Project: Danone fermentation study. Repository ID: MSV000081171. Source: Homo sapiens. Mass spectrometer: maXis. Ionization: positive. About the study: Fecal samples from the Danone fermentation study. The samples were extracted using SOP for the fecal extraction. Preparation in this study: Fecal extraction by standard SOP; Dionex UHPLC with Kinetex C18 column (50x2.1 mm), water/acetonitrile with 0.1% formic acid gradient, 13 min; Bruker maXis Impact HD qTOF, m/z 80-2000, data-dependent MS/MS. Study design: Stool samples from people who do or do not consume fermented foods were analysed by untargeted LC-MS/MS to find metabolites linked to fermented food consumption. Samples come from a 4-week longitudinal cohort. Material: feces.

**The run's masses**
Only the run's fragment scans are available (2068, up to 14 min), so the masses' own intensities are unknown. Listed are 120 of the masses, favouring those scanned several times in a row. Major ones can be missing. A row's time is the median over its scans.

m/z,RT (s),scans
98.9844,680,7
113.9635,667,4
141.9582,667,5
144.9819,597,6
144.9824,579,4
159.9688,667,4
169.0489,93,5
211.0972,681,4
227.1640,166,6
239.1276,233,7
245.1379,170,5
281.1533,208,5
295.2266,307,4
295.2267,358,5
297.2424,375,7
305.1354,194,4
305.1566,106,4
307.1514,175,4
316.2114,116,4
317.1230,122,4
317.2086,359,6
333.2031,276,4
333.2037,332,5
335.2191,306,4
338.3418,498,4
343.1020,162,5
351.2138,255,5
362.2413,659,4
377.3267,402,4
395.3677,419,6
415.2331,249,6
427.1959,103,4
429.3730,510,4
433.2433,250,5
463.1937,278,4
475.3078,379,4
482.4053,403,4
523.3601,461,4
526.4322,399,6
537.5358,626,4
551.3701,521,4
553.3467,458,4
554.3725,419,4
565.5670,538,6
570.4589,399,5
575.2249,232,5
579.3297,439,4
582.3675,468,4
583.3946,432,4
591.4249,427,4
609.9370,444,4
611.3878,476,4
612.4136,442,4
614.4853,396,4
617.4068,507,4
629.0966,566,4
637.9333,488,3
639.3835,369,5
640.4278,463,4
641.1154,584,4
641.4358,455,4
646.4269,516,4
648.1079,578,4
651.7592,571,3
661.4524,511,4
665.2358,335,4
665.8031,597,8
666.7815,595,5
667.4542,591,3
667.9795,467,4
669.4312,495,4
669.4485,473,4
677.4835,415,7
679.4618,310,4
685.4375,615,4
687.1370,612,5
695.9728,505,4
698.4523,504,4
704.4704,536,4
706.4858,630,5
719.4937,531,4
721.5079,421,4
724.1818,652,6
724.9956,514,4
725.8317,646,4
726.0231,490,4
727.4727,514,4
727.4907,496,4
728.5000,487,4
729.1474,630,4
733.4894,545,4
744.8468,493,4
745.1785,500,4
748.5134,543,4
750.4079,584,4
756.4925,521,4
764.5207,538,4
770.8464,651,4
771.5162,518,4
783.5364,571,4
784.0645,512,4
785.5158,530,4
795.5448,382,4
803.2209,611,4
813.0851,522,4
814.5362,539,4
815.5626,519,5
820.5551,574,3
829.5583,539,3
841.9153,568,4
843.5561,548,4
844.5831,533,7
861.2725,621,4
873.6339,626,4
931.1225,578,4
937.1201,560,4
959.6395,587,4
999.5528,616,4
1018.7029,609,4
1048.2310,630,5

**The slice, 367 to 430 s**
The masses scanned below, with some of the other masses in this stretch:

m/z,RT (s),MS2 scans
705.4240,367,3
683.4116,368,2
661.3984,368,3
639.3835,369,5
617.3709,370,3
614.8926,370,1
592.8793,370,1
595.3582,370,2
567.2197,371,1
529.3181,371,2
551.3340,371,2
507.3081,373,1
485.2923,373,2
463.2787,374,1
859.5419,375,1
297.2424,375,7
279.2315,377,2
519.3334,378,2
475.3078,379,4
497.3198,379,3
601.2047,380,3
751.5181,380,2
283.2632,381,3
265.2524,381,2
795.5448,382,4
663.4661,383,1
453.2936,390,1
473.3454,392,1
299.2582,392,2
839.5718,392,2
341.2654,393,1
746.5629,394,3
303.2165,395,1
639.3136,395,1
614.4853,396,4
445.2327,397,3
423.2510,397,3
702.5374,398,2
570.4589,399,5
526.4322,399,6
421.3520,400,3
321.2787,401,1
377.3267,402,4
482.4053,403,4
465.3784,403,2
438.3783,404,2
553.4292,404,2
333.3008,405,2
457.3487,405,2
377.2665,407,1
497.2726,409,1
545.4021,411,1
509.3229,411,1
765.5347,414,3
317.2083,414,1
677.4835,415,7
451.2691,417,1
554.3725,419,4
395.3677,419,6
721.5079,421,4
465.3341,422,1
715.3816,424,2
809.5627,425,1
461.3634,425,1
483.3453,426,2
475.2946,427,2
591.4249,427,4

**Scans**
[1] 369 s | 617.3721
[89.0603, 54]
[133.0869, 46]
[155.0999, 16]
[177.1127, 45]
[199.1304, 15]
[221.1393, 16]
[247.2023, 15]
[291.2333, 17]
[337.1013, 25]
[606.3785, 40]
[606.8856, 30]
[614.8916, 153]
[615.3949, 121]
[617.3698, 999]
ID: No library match. No formula scored well. Fragments with one fitting formula: 89.0603 C4H9O2+. Often a marker: 89.0603 (polyethylene glycol unit); isomers are possible.

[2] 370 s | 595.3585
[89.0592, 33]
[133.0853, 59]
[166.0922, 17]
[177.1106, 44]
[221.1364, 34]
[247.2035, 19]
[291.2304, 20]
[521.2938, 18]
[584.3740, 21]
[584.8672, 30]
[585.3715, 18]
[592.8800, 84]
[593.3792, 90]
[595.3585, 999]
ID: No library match. No formula scored well. Fragments with one fitting formula: 89.0592 C4H9O2+. Often a marker: 89.0592 (polyethylene glycol unit); isomers are possible.

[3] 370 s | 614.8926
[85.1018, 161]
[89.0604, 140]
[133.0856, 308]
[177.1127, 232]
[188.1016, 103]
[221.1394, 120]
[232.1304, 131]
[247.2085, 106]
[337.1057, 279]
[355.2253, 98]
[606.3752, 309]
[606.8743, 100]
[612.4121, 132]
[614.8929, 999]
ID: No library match. No formula scored well. Fragments with one fitting formula: 89.0604 C4H9O2+, 85.1018 C6H13+. Often a marker: 89.0604 (polyethylene glycol unit); isomers are possible.

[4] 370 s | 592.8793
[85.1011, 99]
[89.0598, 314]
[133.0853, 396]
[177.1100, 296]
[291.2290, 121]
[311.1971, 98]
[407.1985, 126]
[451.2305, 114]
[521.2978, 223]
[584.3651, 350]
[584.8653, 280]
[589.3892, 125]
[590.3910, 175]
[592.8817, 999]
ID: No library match. No formula scored well. Fragments with one fitting formula: 89.0598 C4H9O2+, 85.1011 C6H13+. Often a marker: 89.0598 (polyethylene glycol unit); isomers are possible.

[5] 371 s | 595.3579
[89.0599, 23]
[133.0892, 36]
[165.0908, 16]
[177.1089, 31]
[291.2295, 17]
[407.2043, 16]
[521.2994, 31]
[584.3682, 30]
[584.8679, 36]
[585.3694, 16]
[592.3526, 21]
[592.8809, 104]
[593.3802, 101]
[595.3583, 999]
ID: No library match. No formula scored well. Fragments with one fitting formula: 89.0599 C4H9O2+. Often a marker: 89.0599 (polyethylene glycol unit); isomers are possible.

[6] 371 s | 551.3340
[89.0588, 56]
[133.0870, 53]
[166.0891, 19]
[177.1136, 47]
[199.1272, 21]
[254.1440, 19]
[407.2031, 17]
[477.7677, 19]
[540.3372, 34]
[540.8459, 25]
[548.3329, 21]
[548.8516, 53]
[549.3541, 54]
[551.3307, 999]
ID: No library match. No formula scored well. Fragments with one fitting formula: 89.0588 C4H9O2+. Often a marker: 89.0588 (polyethylene glycol unit); isomers are possible.

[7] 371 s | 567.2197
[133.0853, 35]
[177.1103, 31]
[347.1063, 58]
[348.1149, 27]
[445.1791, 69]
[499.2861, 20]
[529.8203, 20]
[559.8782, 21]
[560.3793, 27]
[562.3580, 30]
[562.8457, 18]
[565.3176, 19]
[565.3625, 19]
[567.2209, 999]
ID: Ion formula probably C29H36NaO10+. This scan alone may not settle the call.

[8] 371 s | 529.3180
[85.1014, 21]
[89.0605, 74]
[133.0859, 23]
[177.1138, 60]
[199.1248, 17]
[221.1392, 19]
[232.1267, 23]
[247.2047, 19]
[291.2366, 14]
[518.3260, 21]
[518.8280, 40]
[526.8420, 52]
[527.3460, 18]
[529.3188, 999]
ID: Ion formula probably C31H45O7+. This scan alone may not settle the call.

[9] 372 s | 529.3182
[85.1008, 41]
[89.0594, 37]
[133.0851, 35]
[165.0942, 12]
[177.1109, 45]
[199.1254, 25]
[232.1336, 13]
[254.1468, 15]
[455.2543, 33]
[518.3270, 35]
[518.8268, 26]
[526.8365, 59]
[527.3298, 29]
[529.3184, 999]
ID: Ion formula probably C31H45O7+. This scan alone may not settle the call.

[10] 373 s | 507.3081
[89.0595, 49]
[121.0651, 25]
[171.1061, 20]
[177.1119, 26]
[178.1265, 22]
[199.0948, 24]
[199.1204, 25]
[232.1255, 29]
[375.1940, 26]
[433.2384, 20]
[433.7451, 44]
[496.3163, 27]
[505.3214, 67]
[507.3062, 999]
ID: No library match. No formula scored well. Fragments with one fitting formula: 121.0651 C8H9O+, 89.0595 C4H9O2+. Often a marker: 89.0595 (polyethylene glycol unit); isomers are possible.

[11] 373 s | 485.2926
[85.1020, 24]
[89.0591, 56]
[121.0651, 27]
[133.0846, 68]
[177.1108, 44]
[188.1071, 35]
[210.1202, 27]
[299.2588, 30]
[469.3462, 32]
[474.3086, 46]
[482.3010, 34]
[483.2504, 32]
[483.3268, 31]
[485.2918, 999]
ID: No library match. No formula scored well. Fragments with one fitting formula: 121.0651 C8H9O+, 89.0591 C4H9O2+. Often a marker: 89.0591 (polyethylene glycol unit); isomers are possible.

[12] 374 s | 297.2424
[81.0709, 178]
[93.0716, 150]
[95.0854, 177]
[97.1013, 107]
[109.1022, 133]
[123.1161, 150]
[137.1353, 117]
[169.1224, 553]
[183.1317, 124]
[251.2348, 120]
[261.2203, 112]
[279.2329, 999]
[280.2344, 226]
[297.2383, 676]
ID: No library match. Tentative formulas, best first: C18H33O3+, score 0.91. Precursor loses 2 H2O to 261.2203. Fragments with one fitting formula: 169.1224 C10H17O2+, 123.1161 C9H15+, 97.1013 C7H13+, 95.0854 C7H11+.

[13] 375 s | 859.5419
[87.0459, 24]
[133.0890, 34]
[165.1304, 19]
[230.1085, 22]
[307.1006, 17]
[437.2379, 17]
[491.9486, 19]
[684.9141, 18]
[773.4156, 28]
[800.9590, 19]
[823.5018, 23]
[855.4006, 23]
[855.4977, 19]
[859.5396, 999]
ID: Ion formula probably C43H80NaO15+. This scan alone may not settle the call.

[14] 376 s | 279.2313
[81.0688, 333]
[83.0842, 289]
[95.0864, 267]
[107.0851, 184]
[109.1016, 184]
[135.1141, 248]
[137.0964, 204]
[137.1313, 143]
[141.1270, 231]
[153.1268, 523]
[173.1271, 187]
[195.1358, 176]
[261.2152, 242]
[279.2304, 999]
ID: Ion formula C18H31O2+; adduct and structure open. This scan alone may not settle the call.

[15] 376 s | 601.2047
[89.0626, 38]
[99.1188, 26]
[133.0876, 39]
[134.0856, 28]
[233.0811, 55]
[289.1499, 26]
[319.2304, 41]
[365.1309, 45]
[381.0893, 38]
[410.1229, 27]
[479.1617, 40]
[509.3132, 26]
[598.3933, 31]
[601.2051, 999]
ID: Ion formula probably C32H34NaO10+. This scan alone may not settle the call.

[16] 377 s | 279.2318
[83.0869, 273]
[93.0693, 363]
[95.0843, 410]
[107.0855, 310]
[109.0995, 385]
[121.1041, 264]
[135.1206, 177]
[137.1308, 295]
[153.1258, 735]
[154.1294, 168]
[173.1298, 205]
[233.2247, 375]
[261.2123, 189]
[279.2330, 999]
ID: Fragments: 107.0855 C8H11+, 93.0693 C7H9+. Ion formula C18H31O2+; adduct and structure open. Much of the strong signal is not assigned to this ion.

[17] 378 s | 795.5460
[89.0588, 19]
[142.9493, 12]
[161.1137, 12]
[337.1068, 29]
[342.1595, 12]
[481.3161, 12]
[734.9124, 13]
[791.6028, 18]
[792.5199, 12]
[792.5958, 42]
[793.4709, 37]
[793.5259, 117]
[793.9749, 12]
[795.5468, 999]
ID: Ion formula probably C39H80NaO14+. This ion alone may not settle the call.

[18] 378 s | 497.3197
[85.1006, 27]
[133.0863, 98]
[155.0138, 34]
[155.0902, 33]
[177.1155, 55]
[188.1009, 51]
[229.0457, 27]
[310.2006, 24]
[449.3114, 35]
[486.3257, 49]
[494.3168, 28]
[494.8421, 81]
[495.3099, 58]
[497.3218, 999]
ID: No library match. No formula scored well. Fragments with one fitting formula: 133.0863 C6H13O3+, 85.1006 C6H13+. Often a marker: 133.0863 (polyethylene glycol unit); isomers are possible.

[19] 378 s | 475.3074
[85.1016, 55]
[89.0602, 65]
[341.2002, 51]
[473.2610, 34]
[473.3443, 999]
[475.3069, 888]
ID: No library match. No formula scored well. Fragments with one fitting formula: 89.0602 C4H9O2+, 85.1016 C6H13+.

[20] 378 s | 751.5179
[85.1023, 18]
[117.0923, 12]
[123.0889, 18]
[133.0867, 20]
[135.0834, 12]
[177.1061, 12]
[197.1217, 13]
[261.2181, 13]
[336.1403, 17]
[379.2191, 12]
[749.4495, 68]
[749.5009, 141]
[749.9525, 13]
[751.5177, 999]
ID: Ion formula probably C37H76NaO13+. This ion alone may not settle the call.

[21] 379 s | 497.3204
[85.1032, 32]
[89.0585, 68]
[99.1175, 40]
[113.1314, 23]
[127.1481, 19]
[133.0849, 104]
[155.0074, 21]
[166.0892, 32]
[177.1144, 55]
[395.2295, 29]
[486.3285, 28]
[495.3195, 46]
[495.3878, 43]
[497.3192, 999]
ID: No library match. No formula scored well. Fragments with one fitting formula: 127.1481 C9H19+, 113.1314 C8H17+, 99.1175 C7H15+.

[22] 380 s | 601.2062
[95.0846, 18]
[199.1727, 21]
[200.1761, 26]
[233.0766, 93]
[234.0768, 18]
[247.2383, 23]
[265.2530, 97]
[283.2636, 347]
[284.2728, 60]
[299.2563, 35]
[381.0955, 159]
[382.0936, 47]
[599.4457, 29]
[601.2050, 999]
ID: Ion formula probably C32H34NaO10+. This scan alone may not settle the call.

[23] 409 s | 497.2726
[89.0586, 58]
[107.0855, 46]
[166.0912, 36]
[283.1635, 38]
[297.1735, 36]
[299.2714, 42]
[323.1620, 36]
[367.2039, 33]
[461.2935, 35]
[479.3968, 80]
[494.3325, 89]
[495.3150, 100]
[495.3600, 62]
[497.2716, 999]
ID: Ion formula probably C28H42NaO4S+. This scan alone may not settle the call.

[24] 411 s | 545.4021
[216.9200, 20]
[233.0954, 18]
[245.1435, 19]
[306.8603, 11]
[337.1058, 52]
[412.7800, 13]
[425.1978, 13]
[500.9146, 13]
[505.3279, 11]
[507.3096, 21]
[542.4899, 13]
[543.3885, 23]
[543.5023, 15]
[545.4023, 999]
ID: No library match. No formula scored well.

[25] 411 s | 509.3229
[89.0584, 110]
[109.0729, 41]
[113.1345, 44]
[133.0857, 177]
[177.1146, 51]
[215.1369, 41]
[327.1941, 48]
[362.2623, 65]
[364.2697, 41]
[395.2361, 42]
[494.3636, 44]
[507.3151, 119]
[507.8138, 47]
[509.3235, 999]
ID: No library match. No formula scored well.

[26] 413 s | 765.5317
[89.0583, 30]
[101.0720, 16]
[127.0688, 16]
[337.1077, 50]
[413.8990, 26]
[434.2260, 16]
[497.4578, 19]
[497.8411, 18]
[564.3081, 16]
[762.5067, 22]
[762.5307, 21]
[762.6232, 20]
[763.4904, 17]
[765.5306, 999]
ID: Ion formula probably C38H78NaO13+. This ion alone may not settle the call.

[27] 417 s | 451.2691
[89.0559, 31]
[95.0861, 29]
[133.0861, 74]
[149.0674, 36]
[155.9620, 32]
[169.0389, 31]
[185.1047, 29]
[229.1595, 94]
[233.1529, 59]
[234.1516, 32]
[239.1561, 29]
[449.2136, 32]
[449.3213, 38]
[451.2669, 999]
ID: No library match. No formula scored well. Fragments with one fitting formula: 133.0861 C6H13O3+, 95.0861 C7H11+. Often a marker: 133.0861 (polyethylene glycol unit); isomers are possible.

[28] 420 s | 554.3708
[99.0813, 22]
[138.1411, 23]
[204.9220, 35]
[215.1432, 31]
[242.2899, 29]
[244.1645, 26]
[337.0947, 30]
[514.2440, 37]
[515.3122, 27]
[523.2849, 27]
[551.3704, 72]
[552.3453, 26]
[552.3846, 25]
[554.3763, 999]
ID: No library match. No formula scored well. Fragments with one fitting formula: 99.0813 C6H11O+.

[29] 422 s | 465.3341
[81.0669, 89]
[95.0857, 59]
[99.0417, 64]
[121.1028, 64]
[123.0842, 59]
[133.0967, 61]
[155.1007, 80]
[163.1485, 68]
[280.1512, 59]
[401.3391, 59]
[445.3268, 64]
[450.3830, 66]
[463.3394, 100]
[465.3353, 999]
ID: Ion formula probably C29H46NaO3+.

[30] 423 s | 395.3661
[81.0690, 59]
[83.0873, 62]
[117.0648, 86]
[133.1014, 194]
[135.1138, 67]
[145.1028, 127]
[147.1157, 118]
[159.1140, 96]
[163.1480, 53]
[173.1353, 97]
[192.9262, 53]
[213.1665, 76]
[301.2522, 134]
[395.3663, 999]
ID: Ion formula C29H47+; adduct and structure open. This scan alone may not settle the call.

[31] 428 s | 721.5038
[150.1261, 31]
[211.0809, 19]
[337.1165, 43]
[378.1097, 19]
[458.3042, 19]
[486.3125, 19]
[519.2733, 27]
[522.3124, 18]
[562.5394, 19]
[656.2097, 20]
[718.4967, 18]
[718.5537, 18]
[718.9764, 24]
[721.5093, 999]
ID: Ion formula probably C36H74NaO12+. This ion alone may not settle the call.

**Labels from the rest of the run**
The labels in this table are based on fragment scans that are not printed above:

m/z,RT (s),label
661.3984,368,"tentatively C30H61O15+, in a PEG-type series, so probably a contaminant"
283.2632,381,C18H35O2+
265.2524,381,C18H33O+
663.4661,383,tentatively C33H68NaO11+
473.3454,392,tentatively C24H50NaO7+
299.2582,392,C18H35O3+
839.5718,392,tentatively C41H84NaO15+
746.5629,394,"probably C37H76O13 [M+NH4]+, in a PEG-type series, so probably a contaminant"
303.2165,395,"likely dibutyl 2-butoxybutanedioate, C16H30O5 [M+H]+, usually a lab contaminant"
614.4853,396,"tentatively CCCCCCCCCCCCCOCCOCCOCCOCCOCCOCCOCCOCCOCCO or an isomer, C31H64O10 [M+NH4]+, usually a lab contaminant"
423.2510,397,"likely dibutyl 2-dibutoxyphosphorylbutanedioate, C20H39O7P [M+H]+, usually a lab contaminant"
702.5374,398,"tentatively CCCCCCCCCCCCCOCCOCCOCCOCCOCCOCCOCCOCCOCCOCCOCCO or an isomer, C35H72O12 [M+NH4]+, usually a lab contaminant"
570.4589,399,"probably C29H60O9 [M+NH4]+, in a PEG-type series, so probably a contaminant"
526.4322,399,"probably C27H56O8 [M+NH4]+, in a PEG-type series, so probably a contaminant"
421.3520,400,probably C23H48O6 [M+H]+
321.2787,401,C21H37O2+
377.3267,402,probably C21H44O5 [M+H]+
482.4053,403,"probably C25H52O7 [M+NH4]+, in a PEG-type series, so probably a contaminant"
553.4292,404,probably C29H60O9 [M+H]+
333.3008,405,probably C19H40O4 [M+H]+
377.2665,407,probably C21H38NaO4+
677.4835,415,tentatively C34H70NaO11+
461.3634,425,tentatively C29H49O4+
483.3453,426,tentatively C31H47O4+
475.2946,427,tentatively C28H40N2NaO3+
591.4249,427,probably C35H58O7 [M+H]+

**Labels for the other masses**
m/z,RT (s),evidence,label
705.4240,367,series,"likely an ethoxylated polymer, in a series 44.026 Da apart in neutral mass"
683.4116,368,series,"likely an ethoxylated polymer, in a series 44.026 Da apart in neutral mass"
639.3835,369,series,"likely an ethoxylated polymer, in a series 44.026 Da apart in neutral mass"
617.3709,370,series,"likely an ethoxylated polymer, in a series 44.026 Da apart in neutral mass"
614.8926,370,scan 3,unassigned
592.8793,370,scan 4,unassigned
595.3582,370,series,"likely an ethoxylated polymer, in a series 44.026 Da apart in neutral mass"
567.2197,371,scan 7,tentatively C29H36NaO10+
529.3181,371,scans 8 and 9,tentatively C31H45O7+
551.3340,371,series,"likely an ethoxylated polymer, in a series 44.026 Da apart in neutral mass"
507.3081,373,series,"likely an ethoxylated polymer, in a series 44.026 Da apart in neutral mass"
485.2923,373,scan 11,unassigned
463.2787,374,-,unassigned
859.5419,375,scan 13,tentatively C43H80NaO15+
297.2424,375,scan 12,unassigned
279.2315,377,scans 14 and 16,probably C18H31O2+
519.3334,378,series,"likely an ethoxylated polymer, in a series 44.026 Da apart in neutral mass"
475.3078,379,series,"likely an ethoxylated polymer, in a series 44.026 Da apart in neutral mass"
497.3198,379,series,"likely an ethoxylated polymer, in a series 44.026 Da apart in neutral mass"
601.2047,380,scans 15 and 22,tentatively C32H34NaO10+
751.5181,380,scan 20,tentatively C37H76NaO13+
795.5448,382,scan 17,tentatively C39H80NaO14+
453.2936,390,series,"likely an ethoxylated polymer, in a series 44.026 Da apart in neutral mass"
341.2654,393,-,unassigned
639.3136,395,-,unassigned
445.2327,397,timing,"probably [M+Na]+ of the molecule that gives 423.2510 (likely dibutyl 2-dibutoxyphosphorylbutanedioate), usually a lab contaminant"
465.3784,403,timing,"probably [M+H]+ of the molecule that gives 482.4053 (C25H52O7), in a PEG-type series, so probably a contaminant"
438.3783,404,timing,probably [M+NH4]+ of the molecule that gives 421.3520 (C23H48O6)
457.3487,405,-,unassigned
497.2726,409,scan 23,tentatively C28H42NaO4S+
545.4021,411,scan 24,unassigned
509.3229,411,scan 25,unassigned
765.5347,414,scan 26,tentatively C38H78NaO13+
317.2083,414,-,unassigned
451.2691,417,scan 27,unassigned
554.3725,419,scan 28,unassigned
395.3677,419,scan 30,probably C29H47+
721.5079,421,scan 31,tentatively C36H74NaO12+
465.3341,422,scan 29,tentatively C29H46NaO3+
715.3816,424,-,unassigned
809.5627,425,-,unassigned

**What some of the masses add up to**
- At 397 s, 2 masses probably come from one molecule, likely dibutyl 2-dibutoxyphosphorylbutanedioate (C20H39O7P), usually a lab contaminant: 423.2510 [M+H]+ and 445.2327 [M+Na]+.
- At 400 s, 2 masses probably come from one molecule, C23H48O6: 421.3520 [M+H]+ and 438.3783 [M+NH4]+.
- At 403 s, 2 masses probably come from one molecule, C25H52O7, in a PEG-type series, so probably a contaminant: 482.4053 [M+NH4]+ and 465.3784 [M+H]+.